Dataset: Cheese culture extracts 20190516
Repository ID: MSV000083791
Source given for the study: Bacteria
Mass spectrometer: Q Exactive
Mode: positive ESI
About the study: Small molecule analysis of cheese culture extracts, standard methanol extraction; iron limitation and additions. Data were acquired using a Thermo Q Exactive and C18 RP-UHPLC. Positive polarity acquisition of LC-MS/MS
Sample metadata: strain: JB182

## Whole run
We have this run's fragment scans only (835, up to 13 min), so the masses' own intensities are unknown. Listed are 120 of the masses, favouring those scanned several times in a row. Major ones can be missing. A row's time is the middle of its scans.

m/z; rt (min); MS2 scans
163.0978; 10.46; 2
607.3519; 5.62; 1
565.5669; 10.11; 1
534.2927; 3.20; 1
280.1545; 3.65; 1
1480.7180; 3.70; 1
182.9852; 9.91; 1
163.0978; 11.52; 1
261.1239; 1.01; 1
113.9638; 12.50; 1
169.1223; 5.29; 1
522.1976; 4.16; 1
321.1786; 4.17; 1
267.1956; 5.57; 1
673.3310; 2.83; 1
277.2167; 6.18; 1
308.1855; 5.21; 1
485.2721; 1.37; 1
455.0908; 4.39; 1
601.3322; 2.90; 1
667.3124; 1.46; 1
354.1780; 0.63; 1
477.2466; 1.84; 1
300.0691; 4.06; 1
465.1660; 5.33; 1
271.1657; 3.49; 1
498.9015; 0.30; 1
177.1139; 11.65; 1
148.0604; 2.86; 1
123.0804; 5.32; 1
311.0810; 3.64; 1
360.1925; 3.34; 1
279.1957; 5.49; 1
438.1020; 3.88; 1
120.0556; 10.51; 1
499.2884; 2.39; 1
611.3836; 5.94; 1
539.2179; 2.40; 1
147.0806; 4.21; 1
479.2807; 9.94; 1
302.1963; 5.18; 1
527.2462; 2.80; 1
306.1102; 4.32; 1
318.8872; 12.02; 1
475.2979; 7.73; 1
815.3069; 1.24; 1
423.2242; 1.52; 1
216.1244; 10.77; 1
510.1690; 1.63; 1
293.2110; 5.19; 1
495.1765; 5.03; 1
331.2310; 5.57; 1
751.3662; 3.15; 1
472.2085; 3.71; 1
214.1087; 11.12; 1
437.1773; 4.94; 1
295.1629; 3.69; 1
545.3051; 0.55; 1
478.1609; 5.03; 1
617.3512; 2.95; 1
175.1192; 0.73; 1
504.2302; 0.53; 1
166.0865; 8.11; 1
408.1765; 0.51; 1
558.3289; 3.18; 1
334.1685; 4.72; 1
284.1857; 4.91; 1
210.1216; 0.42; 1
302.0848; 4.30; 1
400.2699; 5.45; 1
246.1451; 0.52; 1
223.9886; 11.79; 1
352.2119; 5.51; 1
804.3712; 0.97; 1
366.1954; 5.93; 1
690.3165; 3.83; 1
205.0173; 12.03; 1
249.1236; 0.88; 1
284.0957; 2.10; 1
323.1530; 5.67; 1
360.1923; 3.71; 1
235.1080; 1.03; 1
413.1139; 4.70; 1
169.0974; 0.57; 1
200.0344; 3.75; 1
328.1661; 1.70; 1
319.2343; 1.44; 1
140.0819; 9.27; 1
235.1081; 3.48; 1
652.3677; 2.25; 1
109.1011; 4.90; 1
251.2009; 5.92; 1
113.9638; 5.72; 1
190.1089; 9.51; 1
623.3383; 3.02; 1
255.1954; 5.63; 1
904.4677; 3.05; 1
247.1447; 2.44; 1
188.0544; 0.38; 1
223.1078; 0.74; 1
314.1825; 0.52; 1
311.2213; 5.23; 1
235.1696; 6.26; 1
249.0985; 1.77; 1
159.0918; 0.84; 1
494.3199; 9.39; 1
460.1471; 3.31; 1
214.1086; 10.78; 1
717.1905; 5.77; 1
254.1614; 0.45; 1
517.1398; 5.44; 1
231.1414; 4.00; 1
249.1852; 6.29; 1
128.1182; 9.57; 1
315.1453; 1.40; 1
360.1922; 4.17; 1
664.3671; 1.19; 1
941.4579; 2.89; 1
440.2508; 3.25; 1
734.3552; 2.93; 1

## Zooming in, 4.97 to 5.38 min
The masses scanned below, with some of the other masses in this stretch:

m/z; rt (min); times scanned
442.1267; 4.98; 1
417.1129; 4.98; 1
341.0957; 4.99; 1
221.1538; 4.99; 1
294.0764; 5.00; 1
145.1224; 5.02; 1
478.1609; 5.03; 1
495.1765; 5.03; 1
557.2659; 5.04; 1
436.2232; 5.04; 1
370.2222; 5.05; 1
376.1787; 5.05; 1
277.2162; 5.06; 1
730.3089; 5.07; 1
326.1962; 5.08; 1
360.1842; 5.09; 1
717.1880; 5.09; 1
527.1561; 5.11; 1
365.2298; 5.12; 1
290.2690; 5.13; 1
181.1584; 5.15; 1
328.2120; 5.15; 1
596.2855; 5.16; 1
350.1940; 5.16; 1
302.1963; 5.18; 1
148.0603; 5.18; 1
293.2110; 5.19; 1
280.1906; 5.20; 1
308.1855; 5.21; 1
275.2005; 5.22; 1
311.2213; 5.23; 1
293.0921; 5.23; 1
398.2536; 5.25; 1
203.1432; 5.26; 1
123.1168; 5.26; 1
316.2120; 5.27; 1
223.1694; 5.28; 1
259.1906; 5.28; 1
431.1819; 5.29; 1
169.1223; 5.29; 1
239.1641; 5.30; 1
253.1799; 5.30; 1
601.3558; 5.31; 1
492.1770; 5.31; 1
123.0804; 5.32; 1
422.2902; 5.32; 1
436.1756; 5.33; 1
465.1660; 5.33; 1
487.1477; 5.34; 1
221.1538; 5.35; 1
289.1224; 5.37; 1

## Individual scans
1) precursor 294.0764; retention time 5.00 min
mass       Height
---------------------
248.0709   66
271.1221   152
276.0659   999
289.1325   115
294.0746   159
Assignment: Likely formula C17H11NO4 ([M+H]+, ion C17H12NO4+).
Peak formulas, by exact mass:
  m/z 294.0746 C17H12NO4+ (precursor)
  m/z 276.0659 C17H10NO3+ loss of H2O
  m/z 248.0709 C16H10NO2+ loss of CH2O2

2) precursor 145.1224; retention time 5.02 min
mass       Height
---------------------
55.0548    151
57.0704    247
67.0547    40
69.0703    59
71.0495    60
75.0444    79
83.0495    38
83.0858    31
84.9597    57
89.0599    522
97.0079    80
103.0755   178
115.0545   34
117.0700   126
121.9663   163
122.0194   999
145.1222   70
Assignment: The ion is C8H17O2+.

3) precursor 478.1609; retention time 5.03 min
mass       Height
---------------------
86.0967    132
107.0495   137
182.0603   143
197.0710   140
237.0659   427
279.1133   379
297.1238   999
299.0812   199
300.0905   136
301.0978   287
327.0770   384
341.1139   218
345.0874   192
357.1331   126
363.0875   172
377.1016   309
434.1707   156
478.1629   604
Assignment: Likely formula C25H23N3O7 ([M+H]+, ion C25H24N3O7+).
Peak formulas, by exact mass:
  m/z 478.1629 C25H24N3O7+ (precursor)
  m/z 434.1707 C24H24N3O5+ loss of CO2
  m/z 377.1016 C22H17O6+
  m/z 363.0875 C21H15O6+
  m/z 357.1331 C20H21O6+
  m/z 345.0874 C20H13N2O4+
  m/z 341.1139 C18H17N2O5+
  m/z 327.0770 C20H11N2O3+
  m/z 301.0978 C19H13N2O2+
  m/z 300.0905 C19H12N2O2+•
  m/z 299.0812 C19H11N2O2+
  m/z 297.1238 C17H17N2O3+
  m/z 279.1133 C17H15N2O2+
  m/z 237.0659 C14H9N2O2+
  m/z 197.0710 C12H9N2O+
  m/z 182.0603 C12H8NO+
  m/z 107.0495 C7H7O+
  m/z 86.0967 C5H12N+

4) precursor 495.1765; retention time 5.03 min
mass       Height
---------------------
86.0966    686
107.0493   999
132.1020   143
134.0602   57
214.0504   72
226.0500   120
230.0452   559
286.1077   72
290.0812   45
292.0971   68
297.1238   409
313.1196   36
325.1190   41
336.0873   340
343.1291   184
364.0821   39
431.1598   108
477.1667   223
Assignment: Best ion formula, uncertain: C26H27N2O8+.
Peak formulas, by exact mass:
  m/z 477.1667 C26H25N2O7+ loss of H2O
  m/z 431.1598 C25H23N2O5+ loss of CH2O2 + H2O
  m/z 343.1291 C18H19N2O5+
  m/z 336.0873 C19H14NO5+
  m/z 325.1190 C18H17N2O4+
  m/z 297.1238 C17H17N2O3+
  m/z 292.0971 C18H14NO3+
  m/z 290.0812 C18H12NO3+
  m/z 286.1077 C16H16NO4+
  m/z 230.0452 C12H8NO4+
  m/z 226.0500 C13H8NO3+
  m/z 214.0504 C12H8NO3+
  m/z 134.0602 C8H8NO+
  m/z 132.1020 C6H14NO2+
  m/z 107.0493 C7H7O+
  m/z 86.0966 C5H12N+

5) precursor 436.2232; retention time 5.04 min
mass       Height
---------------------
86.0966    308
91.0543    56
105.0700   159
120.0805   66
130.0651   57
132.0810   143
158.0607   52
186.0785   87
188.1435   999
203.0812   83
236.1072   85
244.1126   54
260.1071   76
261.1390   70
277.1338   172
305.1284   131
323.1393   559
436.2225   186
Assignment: Formula C25H29N3O4 ([M+H]+), rings plus double bonds: 13. No structure assigned.
Peak formulas, by exact mass:
  m/z 436.2225 C25H30N3O4+ (precursor)
  m/z 323.1393 C19H19N2O3+
  m/z 305.1284 C19H17N2O2+
  m/z 277.1338 C18H17N2O+
  m/z 261.1390 C18H17N2+
  m/z 260.1071 C18H14NO+
  m/z 244.1126 C18H14N+
  m/z 236.1072 C16H14NO+
  m/z 203.0812 C11H11N2O2+
  m/z 188.1435 C13H18N+
  m/z 158.0607 C10H8NO+
  m/z 132.0810 C9H10N+
  m/z 130.0651 C9H8N+
  m/z 120.0805 C8H10N+
  m/z 105.0700 C8H9+
  m/z 91.0543 C7H7+
  m/z 86.0966 C5H12N+

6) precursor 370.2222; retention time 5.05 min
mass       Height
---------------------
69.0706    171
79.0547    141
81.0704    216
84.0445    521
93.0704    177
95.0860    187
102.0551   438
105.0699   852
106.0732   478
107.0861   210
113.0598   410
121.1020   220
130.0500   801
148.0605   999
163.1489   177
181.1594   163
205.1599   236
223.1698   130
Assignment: Likely formula C19H31NO6 ([M+H]+, ion C19H32NO6+). Likely class: Carboxylic acids and derivatives.
Peak formulas, by exact mass:
  m/z 223.1698 C14H23O2+
  m/z 205.1599 C14H21O+
  m/z 181.1594 C12H21O+
  m/z 163.1489 C12H19+
  m/z 148.0605 C5H10NO4+
  m/z 130.0500 C5H8NO3+
  m/z 121.1020 C9H13+
  m/z 113.0598 C6H9O2+
  m/z 107.0861 C8H11+
  m/z 105.0699 C8H9+
  m/z 102.0551 C4H8NO2+
  m/z 95.0860 C7H11+
  m/z 93.0704 C7H9+
  m/z 84.0445 C4H6NO+
  m/z 81.0704 C6H9+
  m/z 79.0547 C6H7+
  m/z 69.0706 C5H9+

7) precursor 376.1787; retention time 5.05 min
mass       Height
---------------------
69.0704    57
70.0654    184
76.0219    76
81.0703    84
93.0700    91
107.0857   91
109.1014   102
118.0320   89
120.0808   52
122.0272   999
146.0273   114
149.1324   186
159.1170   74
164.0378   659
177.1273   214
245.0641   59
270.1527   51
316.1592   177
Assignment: Likely formula C17H29NO6S ([M+H]+, ion C17H30NO6S+). Likely class: Carboxylic acids and derivatives.
Peak formulas, by exact mass:
  m/z 270.1527 C14H24NO2S+
  m/z 245.0641 C14H13O2S+
  m/z 177.1273 C12H17O+
  m/z 164.0378 C5H10NO3S+
  m/z 159.1170 C12H15+
  m/z 149.1324 C11H17+
  m/z 146.0273 C5H8NO2S+
  m/z 122.0272 C3H8NO2S+
  m/z 120.0808 C8H10N+
  m/z 118.0320 C4H8NOS+
  m/z 109.1014 C8H13+
  m/z 107.0857 C8H11+
  m/z 93.0700 C7H9+
  m/z 81.0703 C6H9+
  m/z 76.0219 C2H6NS+
  m/z 70.0654 C4H8N+
  m/z 69.0704 C5H9+
Ranked candidates for C17H29NO6S [M+H]+:
  CC(=O)NC(CSC1CC(=O)OC1CCCCCCC(C)O)C(=O)O (in silico) 12%
  something else 88%

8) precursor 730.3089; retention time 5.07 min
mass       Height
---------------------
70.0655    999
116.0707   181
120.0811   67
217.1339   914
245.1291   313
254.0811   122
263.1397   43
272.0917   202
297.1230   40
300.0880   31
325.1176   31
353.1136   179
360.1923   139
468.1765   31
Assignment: Low-mass fragments fit 120.0811 C8H10N+, 116.0707 C5H10NO2+, 70.0655 C4H8N+.

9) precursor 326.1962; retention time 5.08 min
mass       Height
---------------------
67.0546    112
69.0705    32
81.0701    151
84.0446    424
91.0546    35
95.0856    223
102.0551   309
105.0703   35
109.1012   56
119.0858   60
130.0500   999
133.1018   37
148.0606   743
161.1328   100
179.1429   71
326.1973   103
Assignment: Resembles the [M+H-H2O]+ spectrum of 3-hydroxylauroyl glutamic acid (CCCCCCCCCC(O)CC(=O)NC(CCC(=O)O)C(=O)O, m/z 328.2118); the precursor differs by -H2. That gives C17H28NO5+.
Peak formulas, by exact mass:
  m/z 326.1973 C17H28NO5+ (precursor)
  m/z 179.1429 C12H19O+
  m/z 161.1328 C12H17+
  m/z 148.0606 C5H10NO4+
  m/z 133.1018 C10H13+
  m/z 130.0500 C5H8NO3+
  m/z 119.0858 C9H11+
  m/z 109.1012 C8H13+
  m/z 105.0703 C8H9+
  m/z 102.0551 C4H8NO2+
  m/z 95.0856 C7H11+
  m/z 91.0546 C7H7+
  m/z 84.0446 C4H6NO+
  m/z 81.0701 C6H9+
  m/z 69.0705 C5H9+
  m/z 67.0546 C5H7+

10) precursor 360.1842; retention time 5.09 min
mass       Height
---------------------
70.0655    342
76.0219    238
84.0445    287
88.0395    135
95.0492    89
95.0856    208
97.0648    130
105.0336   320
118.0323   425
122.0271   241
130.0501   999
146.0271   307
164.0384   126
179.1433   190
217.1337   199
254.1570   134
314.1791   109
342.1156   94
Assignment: Likely formula C17H29NO5S ([M+H]+, ion C17H30NO5S+). Likely class: Carboxylic acids and derivatives.
Peak formulas, by exact mass:
  m/z 314.1791 C16H28NO3S+ loss of CH2O2
  m/z 254.1570 C14H24NOS+
  m/z 179.1433 C12H19O+
  m/z 164.0384 C5H10NO3S+
  m/z 146.0271 C5H8NO2S+
  m/z 130.0501 C5H8NO3+
  m/z 122.0271 C3H8NO2S+
  m/z 118.0323 C4H8NOS+
  m/z 105.0336 C7H5O+
  m/z 97.0648 C6H9O+
  m/z 95.0856 C7H11+
  m/z 95.0492 C6H7O+
  m/z 88.0395 C3H6NO2+
  m/z 84.0445 C4H6NO+
  m/z 76.0219 C2H6NS+
  m/z 70.0655 C4H8N+
Ranked candidates for C17H29NO5S [M+H]+:
  CCCCCCCC=CC(CC(=O)O)SCC(NC(C)=O)C(=O)O (in silico) 10%
  CCCCCCCCC1OC(=O)CC1SCC(NC(C)=O)C(=O)O (in silico) 3%
  something else 87%

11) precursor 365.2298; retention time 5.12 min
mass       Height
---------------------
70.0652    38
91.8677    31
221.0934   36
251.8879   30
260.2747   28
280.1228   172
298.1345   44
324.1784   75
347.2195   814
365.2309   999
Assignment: Best ion formula, uncertain: C19H34NaO5+. This ion alone may not settle the call.
Peak formulas, by exact mass:
  m/z 365.2309 C19H34NaO5+ (precursor)
  m/z 347.2195 C19H32NaO4+ loss of H2O

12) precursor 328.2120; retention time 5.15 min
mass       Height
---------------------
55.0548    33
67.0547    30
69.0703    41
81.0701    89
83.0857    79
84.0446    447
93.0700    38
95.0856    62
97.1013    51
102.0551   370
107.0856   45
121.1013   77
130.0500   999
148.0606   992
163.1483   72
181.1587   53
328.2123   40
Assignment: The ion is C17H30NO5+. Likely class: Carboxylic acids and derivatives.
Peak formulas, by exact mass:
  m/z 328.2123 C17H30NO5+ (precursor)
  m/z 181.1587 C12H21O+
  m/z 163.1483 C12H19+
  m/z 148.0606 C5H10NO4+
  m/z 130.0500 C5H8NO3+
  m/z 121.1013 C9H13+
  m/z 107.0856 C8H11+
  m/z 102.0551 C4H8NO2+
  m/z 97.1013 C7H13+
  m/z 95.0856 C7H11+
  m/z 84.0446 C4H6NO+
  m/z 83.0857 C6H11+
  m/z 81.0701 C6H9+
  m/z 69.0703 C5H9+

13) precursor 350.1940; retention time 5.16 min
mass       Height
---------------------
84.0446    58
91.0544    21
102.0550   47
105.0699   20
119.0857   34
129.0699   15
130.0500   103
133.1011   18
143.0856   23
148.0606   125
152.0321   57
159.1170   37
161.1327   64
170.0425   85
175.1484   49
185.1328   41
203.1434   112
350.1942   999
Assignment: Likely formula C17H29NO5 ([M+Na]+, ion C17H29NNaO5+). Likely class: Carboxylic acids and derivatives. This ion alone may not settle the call.
Peak formulas, by exact mass:
  m/z 350.1942 C17H29NNaO5+ (precursor)
  m/z 203.1434 C14H19O+
  m/z 185.1328 C14H17+
  m/z 175.1484 C13H19+
  m/z 170.0425 C5H9NNaO4+
  m/z 161.1327 C12H17+
  m/z 159.1170 C12H15+
  m/z 152.0321 C5H7NNaO3+
  m/z 148.0606 C5H10NO4+
  m/z 143.0856 C11H11+
  m/z 133.1011 C10H13+
  m/z 130.0500 C5H8NO3+
  m/z 129.0699 C10H9+
  m/z 119.0857 C9H11+
  m/z 105.0699 C8H9+
  m/z 102.0550 C4H8NO2+
  m/z 91.0544 C7H7+
  m/z 84.0446 C4H6NO+

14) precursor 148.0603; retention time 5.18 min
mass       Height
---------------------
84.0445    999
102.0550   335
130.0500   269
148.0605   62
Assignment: Neutral formula C5H9NO4 ([M+H]+); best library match glutamic acid, SMILES NC(CCC(=O)O)C(=O)O. Belongs to Organic acids and derivatives / Carboxylic acids and derivatives.
Peak formulas, by exact mass:
  m/z 148.0605 C5H10NO4+ (precursor)
  m/z 130.0500 C5H8NO3+ loss of H2O
  m/z 102.0550 C4H8NO2+ loss of CH2O2
  m/z 84.0445 C4H6NO+ loss of CH2O2 + H2O

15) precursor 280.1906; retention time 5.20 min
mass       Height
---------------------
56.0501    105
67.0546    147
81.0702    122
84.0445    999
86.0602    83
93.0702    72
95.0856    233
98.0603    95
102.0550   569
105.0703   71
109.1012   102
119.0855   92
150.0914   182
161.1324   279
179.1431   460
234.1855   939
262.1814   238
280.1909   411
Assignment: The ion is C16H26NO3+.
Peak formulas, by exact mass:
  m/z 280.1909 C16H26NO3+ (precursor)
  m/z 262.1814 C16H24NO2+ loss of H2O
  m/z 234.1855 C15H24NO+ loss of CH2O2
  m/z 179.1431 C12H19O+
  m/z 161.1324 C12H17+
  m/z 150.0914 C9H12NO+
  m/z 119.0855 C9H11+
  m/z 109.1012 C8H13+
  m/z 105.0703 C8H9+
  m/z 102.0550 C4H8NO2+
  m/z 98.0603 C5H8NO+
  m/z 95.0856 C7H11+
  m/z 93.0702 C7H9+
  m/z 86.0602 C4H8NO+
  m/z 84.0445 C4H6NO+
  m/z 81.0702 C6H9+
  m/z 67.0546 C5H7+
  m/z 56.0501 C3H6N+

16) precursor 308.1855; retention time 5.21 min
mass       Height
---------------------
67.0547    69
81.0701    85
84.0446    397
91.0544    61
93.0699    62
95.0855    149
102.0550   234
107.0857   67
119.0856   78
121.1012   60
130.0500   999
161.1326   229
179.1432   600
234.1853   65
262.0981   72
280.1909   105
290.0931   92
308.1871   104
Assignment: The ion is C17H26NO4+. Likely class: Carboxylic acids and derivatives.
Peak formulas, by exact mass:
  m/z 308.1871 C17H26NO4+ (precursor)
  m/z 280.1909 C16H26NO3+ loss of CO
  m/z 234.1853 C15H24NO+ loss of C2H2O3
  m/z 179.1432 C12H19O+
  m/z 161.1326 C12H17+
  m/z 130.0500 C5H8NO3+
  m/z 121.1012 C9H13+
  m/z 119.0856 C9H11+
  m/z 107.0857 C8H11+
  m/z 102.0550 C4H8NO2+
  m/z 95.0855 C7H11+
  m/z 93.0699 C7H9+
  m/z 91.0544 C7H7+
  m/z 84.0446 C4H6NO+
  m/z 81.0701 C6H9+
  m/z 67.0547 C5H7+

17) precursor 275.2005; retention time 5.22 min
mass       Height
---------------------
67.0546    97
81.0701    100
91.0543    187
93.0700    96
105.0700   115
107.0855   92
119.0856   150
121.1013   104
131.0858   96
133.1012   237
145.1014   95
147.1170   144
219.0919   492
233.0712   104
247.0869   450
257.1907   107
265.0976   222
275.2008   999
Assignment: The ion is C18H27O2+.
Peak formulas, by exact mass:
  m/z 275.2008 C18H27O2+ (precursor)
  m/z 257.1907 C18H25O+ loss of H2O
  m/z 147.1170 C11H15+
  m/z 145.1014 C11H13+
  m/z 133.1012 C10H13+
  m/z 131.0858 C10H11+
  m/z 121.1013 C9H13+
  m/z 119.0856 C9H11+
  m/z 107.0855 C8H11+
  m/z 105.0700 C8H9+
  m/z 93.0700 C7H9+
  m/z 91.0543 C7H7+
  m/z 81.0701 C6H9+
  m/z 67.0546 C5H7+

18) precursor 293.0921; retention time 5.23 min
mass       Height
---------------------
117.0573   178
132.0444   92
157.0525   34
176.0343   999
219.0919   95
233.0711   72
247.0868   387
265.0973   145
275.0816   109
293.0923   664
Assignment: Likely formula C17H12N2O3 ([M+H]+, ion C17H13N2O3+). Likely class: Indoles and derivatives.
Peak formulas, by exact mass:
  m/z 293.0923 C17H13N2O3+ (precursor)
  m/z 275.0816 C17H11N2O2+ loss of H2O
  m/z 265.0973 C16H13N2O2+ loss of CO
  m/z 247.0868 C16H11N2O+ loss of CH2O2
  m/z 233.0711 C15H9N2O+ loss of C2H4O2
  m/z 219.0919 C15H11N2+ loss of C2H2O3
  m/z 176.0343 C9H6NO3+
  m/z 132.0444 C8H6NO+
  m/z 117.0573 C8H7N+•

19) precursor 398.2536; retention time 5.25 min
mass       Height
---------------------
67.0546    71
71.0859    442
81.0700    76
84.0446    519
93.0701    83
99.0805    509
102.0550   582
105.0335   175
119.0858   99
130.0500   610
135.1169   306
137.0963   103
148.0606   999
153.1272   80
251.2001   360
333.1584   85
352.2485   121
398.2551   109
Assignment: Likely formula C21H35NO6 ([M+H]+, ion C21H36NO6+). Likely class: Carboxylic acids and derivatives.
Peak formulas, by exact mass:
  m/z 398.2551 C21H36NO6+ (precursor)
  m/z 352.2485 C20H34NO4+ loss of CH2O2
  m/z 251.2001 C16H27O2+
  m/z 153.1272 C10H17O+
  m/z 148.0606 C5H10NO4+
  m/z 137.0963 C9H13O+
  m/z 135.1169 C10H15+
  m/z 130.0500 C5H8NO3+
  m/z 119.0858 C9H11+
  m/z 105.0335 C7H5O+
  m/z 102.0550 C4H8NO2+
  m/z 99.0805 C6H11O+
  m/z 93.0701 C7H9+
  m/z 84.0446 C4H6NO+
  m/z 81.0700 C6H9+
  m/z 71.0859 C5H11+
  m/z 67.0546 C5H7+

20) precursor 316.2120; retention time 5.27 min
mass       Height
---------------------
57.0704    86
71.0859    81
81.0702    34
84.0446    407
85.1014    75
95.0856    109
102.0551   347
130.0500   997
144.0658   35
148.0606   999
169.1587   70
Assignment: Putatively Glu-C11:0 (C16H29NO5, [M+H]+): CCCCCCCCCCC(=O)NC(CCC(=O)O)C(=O)O Chain, branch and double-bond positions are not determined.
Peak formulas, by exact mass:
  m/z 169.1587 C11H21O+
  m/z 148.0606 C5H10NO4+
  m/z 130.0500 C5H8NO3+
  m/z 102.0551 C4H8NO2+
  m/z 95.0856 C7H11+
  m/z 85.1014 C6H13+
  m/z 84.0446 C4H6NO+
  m/z 81.0702 C6H9+
  m/z 71.0859 C5H11+
  m/z 57.0704 C4H9+

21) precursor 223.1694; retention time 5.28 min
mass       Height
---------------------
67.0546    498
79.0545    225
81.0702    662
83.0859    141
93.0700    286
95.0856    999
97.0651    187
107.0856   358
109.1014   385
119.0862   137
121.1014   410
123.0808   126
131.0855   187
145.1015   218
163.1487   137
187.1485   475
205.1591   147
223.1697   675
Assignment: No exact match. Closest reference: b-Caryophyllene oxide, C=C1CCC2OC2(C)CCC2C1CC2(C)C ([M+H]+ 221.1900), shifted by +1.9793 (+O -CH2). So [M+H]+ of C14H22O2. Treat the relationship as a lead only.
Peak formulas, by exact mass:
  m/z 223.1697 C14H23O2+ (precursor)
  m/z 205.1591 C14H21O+ loss of H2O
  m/z 163.1487 C12H19+ loss of C2H4O2
  m/z 145.1015 C11H13+
  m/z 123.0808 C8H11O+
  m/z 121.1014 C9H13+
  m/z 119.0862 C9H11+
  m/z 109.1014 C8H13+
  m/z 107.0856 C8H11+
  m/z 97.0651 C6H9O+
  m/z 95.0856 C7H11+
  m/z 93.0700 C7H9+
  m/z 83.0859 C6H11+
  m/z 81.0702 C6H9+
  m/z 79.0545 C6H7+
  m/z 67.0546 C5H7+

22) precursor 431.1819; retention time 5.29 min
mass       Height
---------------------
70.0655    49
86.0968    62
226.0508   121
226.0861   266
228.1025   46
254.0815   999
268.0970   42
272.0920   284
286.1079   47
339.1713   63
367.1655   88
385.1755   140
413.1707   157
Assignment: Likely formula C22H26N2O7 ([M+H]+, ion C22H27N2O7+). Likely class: Carboxylic acids and derivatives.
Peak formulas, by exact mass:
  m/z 413.1707 C22H25N2O6+ loss of H2O
  m/z 385.1755 C21H25N2O5+ loss of CH2O2
  m/z 367.1655 C21H23N2O4+ loss of CH2O2 + H2O
  m/z 339.1713 C20H23N2O3+ loss of C2H4O4
  m/z 286.1079 C16H16NO4+
  m/z 272.0920 C15H14NO4+
  m/z 268.0970 C16H14NO3+
  m/z 254.0815 C15H12NO3+
  m/z 228.1025 C14H14NO2+
  m/z 226.0861 C14H12NO2+
  m/z 226.0508 C13H8NO3+
  m/z 86.0968 C5H12N+
  m/z 70.0655 C4H8N+

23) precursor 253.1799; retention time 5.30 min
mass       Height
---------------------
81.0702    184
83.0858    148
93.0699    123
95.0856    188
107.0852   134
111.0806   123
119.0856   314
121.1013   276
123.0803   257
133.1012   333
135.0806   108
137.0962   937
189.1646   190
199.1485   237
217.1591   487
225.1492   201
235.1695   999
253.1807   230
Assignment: Likely formula C15H24O3 ([M+H]+, ion C15H25O3+).
Peak formulas, by exact mass:
  m/z 253.1807 C15H25O3+ (precursor)
  m/z 235.1695 C15H23O2+ loss of H2O
  m/z 225.1492 C13H21O3+ loss of C2H4
  m/z 217.1591 C15H21O+ loss of 2 H2O
  m/z 199.1485 C15H19+ loss of 3 H2O
  m/z 189.1646 C14H21+ loss of CH2O2 + H2O
  m/z 137.0962 C9H13O+
  m/z 135.0806 C9H11O+
  m/z 133.1012 C10H13+
  m/z 123.0803 C8H11O+
  m/z 121.1013 C9H13+
  m/z 119.0856 C9H11+
  m/z 111.0806 C7H11O+
  m/z 107.0852 C8H11+
  m/z 95.0856 C7H11+
  m/z 93.0699 C7H9+
  m/z 83.0858 C6H11+
  m/z 81.0702 C6H9+
Ranked candidates for C15H24O3 [M+H]+:
  3-Methyl-5-propyl-2-furanheptanoic acid, CCCc1cc(C)c(CCCCCCC(=O)O)o1 16%
  something else 84%

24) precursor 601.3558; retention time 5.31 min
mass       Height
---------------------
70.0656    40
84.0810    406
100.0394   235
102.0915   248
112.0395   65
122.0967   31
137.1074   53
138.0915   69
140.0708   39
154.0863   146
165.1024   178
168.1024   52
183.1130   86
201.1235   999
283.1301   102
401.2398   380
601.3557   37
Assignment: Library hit: deferrioxamine E; C27H48N6O9; [M+H]+; C1(=O)CCC(=O)NCCCCCN(O)C(=O)CCC(=O)NCCCCCN(O)C(=O)CCC(=O)NCCCCCN1O. (Phenylpropanoids and polyketides > Macrolactams).
Peak formulas, by exact mass:
  m/z 601.3557 C27H49N6O9+ (precursor)
  m/z 401.2398 C18H33N4O6+
  m/z 201.1235 C9H17N2O3+
  m/z 183.1130 C9H15N2O2+
  m/z 168.1024 C9H14NO2+
  m/z 165.1024 C9H13N2O+
  m/z 154.0863 C8H12NO2+
  m/z 140.0708 C7H10NO2+
  m/z 138.0915 C8H12NO+
  m/z 137.1074 C8H13N2+
  m/z 122.0967 C8H12N+
  m/z 112.0395 C5H6NO2+
  m/z 102.0915 C5H12NO+
  m/z 100.0394 C4H6NO2+
  m/z 84.0810 C5H10N+
  m/z 70.0656 C4H8N+

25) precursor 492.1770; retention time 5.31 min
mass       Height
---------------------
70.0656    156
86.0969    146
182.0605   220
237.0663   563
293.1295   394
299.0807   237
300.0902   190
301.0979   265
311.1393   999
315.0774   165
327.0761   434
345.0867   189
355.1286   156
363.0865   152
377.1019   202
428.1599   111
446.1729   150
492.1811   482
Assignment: Best ion formula, uncertain: C26H26N3O7+.
Peak formulas, by exact mass:
  m/z 492.1811 C26H26N3O7+ (precursor)
  m/z 446.1729 C25H24N3O5+ loss of CH2O2
  m/z 428.1599 C25H22N3O4+ loss of CH2O2 + H2O
  m/z 377.1019 C22H17O6+
  m/z 363.0865 C21H15O6+
  m/z 355.1286 C19H19N2O5+
  m/z 345.0867 C20H13N2O4+
  m/z 327.0761 C20H11N2O3+
  m/z 315.0774 C19H11N2O3+
  m/z 311.1393 C18H19N2O3+
  m/z 301.0979 C19H13N2O2+
  m/z 300.0902 C19H12N2O2+•
  m/z 293.1295 C18H17N2O2+
  m/z 237.0663 C14H9N2O2+
  m/z 182.0605 C12H8NO+
  m/z 86.0969 C5H12N+
  m/z 70.0656 C4H8N+

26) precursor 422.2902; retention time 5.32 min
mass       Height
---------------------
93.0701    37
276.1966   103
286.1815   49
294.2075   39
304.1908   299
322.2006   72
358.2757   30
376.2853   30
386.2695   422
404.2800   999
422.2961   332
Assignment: The ion is C24H40NO5+.
Peak formulas, by exact mass:
  m/z 404.2800 C24H38NO4+ loss of H2O
  m/z 386.2695 C24H36NO3+ loss of 2 H2O
  m/z 304.1908 C18H26NO3+
  m/z 276.1966 C17H26NO2+

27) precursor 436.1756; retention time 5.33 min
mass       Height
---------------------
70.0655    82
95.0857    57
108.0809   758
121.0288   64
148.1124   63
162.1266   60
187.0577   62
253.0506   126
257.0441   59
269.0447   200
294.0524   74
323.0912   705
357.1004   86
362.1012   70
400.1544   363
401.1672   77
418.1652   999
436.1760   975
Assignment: Best ion formula, uncertain: C25H26NO6+.
Peak formulas, by exact mass:
  m/z 436.1760 C25H26NO6+ (precursor)
  m/z 418.1652 C25H24NO5+ loss of H2O
  m/z 400.1544 C25H22NO4+ loss of 2 H2O
  m/z 323.0912 C19H15O5+
  m/z 269.0447 C15H9O5+
  m/z 257.0441 C14H9O5+
  m/z 253.0506 C15H9O4+
  m/z 148.1124 C10H14N+
  m/z 121.0288 C7H5O2+
  m/z 108.0809 C7H10N+
  m/z 95.0857 C7H11+
  m/z 70.0655 C4H8N+

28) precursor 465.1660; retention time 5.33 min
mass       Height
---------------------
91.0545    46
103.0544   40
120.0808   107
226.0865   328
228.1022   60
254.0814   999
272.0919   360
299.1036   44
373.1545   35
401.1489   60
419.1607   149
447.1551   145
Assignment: Likely formula C25H24N2O7 ([M+H]+, ion C25H25N2O7+). Likely class: Carboxylic acids and derivatives.
Peak formulas, by exact mass:
  m/z 447.1551 C25H23N2O6+ loss of H2O
  m/z 419.1607 C24H23N2O5+ loss of CH2O2
  m/z 401.1489 C24H21N2O4+ loss of CH2O2 + H2O
  m/z 299.1036 C16H15N2O4+
  m/z 272.0919 C15H14NO4+
  m/z 254.0814 C15H12NO3+
  m/z 228.1022 C14H14NO2+
  m/z 226.0865 C14H12NO2+
  m/z 120.0808 C8H10N+
  m/z 91.0545 C7H7+

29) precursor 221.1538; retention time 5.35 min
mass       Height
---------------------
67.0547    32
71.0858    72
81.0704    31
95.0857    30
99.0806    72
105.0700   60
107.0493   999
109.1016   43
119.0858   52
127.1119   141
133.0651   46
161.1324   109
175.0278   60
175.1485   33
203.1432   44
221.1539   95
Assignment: The ion is C14H21O2+.
Peak formulas, by exact mass:
  m/z 221.1539 C14H21O2+ (precursor)
  m/z 203.1432 C14H19O+ loss of H2O
  m/z 161.1324 C12H17+ loss of C2H4O2
  m/z 133.0651 C9H9O+ loss of C5H12O
  m/z 127.1119 C8H15O+ loss of C6H6O
  m/z 119.0858 C9H11+
  m/z 109.1016 C8H13+
  m/z 107.0493 C7H7O+
  m/z 105.0700 C8H9+
  m/z 99.0806 C6H11O+
  m/z 71.0858 C5H11+

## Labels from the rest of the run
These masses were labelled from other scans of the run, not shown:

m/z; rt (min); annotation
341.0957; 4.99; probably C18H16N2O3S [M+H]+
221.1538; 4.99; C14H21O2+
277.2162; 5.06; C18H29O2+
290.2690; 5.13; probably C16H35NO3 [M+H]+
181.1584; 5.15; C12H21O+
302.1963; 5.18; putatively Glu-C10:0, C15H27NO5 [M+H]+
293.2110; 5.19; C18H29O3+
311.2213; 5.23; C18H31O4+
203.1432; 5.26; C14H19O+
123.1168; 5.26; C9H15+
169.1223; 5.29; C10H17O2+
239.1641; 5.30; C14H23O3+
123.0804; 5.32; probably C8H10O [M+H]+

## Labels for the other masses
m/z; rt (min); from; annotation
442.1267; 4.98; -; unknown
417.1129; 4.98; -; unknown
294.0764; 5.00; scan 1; probably C17H11NO4 [M+H]+
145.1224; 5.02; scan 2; probably C8H17O2+
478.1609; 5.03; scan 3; probably C25H23N3O7 [M+H]+
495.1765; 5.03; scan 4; tentatively C26H27N2O8+
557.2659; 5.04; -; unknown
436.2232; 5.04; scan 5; probably C25H29N3O4 [M+H]+
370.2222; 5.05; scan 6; probably C19H31NO6 [M+H]+
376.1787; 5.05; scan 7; probably C17H29NO6S [M+H]+
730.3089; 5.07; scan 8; unknown
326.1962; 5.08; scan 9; C17H28NO5+
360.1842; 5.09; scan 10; probably C17H29NO5S [M+H]+
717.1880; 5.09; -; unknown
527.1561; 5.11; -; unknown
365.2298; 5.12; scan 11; tentatively C19H34NaO5+
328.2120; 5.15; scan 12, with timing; probably [M+H]+ of the molecule that gives 350.1940 (C17H29NO5)
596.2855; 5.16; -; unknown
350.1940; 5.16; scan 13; probably C17H29NO5 [M+Na]+
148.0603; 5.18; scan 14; putatively glutamic acid, C5H9NO4 [M+H]+
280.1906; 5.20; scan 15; C16H26NO3+
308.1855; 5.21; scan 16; C17H26NO4+
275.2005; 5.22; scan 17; C18H27O2+
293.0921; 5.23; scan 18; probably C17H12N2O3 [M+H]+
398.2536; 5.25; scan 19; probably C21H35NO6 [M+H]+
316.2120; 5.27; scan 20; putatively Glu-C11:0 or an isomer, C16H29NO5 [M+H]+
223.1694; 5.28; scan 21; probably C14H22O2 [M+H]+
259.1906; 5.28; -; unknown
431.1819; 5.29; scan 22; probably C22H26N2O7 [M+H]+
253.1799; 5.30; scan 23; probably C15H24O3 [M+H]+
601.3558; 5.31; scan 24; putatively deferrioxamine E, C27H48N6O9 [M+H]+
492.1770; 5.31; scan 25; tentatively C26H26N3O7+
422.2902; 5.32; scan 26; C24H40NO5+
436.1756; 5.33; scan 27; tentatively C25H26NO6+
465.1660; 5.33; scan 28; probably C25H24N2O7 [M+H]+
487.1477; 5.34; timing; probably [M+Na]+ of the molecule that gives 465.1660 (C25H24N2O7)
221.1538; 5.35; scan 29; C14H21O2+
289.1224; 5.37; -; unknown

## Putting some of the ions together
- At 5.16 min, 2 masses probably come from one molecule, C17H29NO5: 350.1940 [M+Na]+ and 328.2120 [M+H]+.
- At 5.33 min, 2 masses probably come from one molecule, C25H24N2O7: 465.1660 [M+H]+ and 487.1477 [M+Na]+.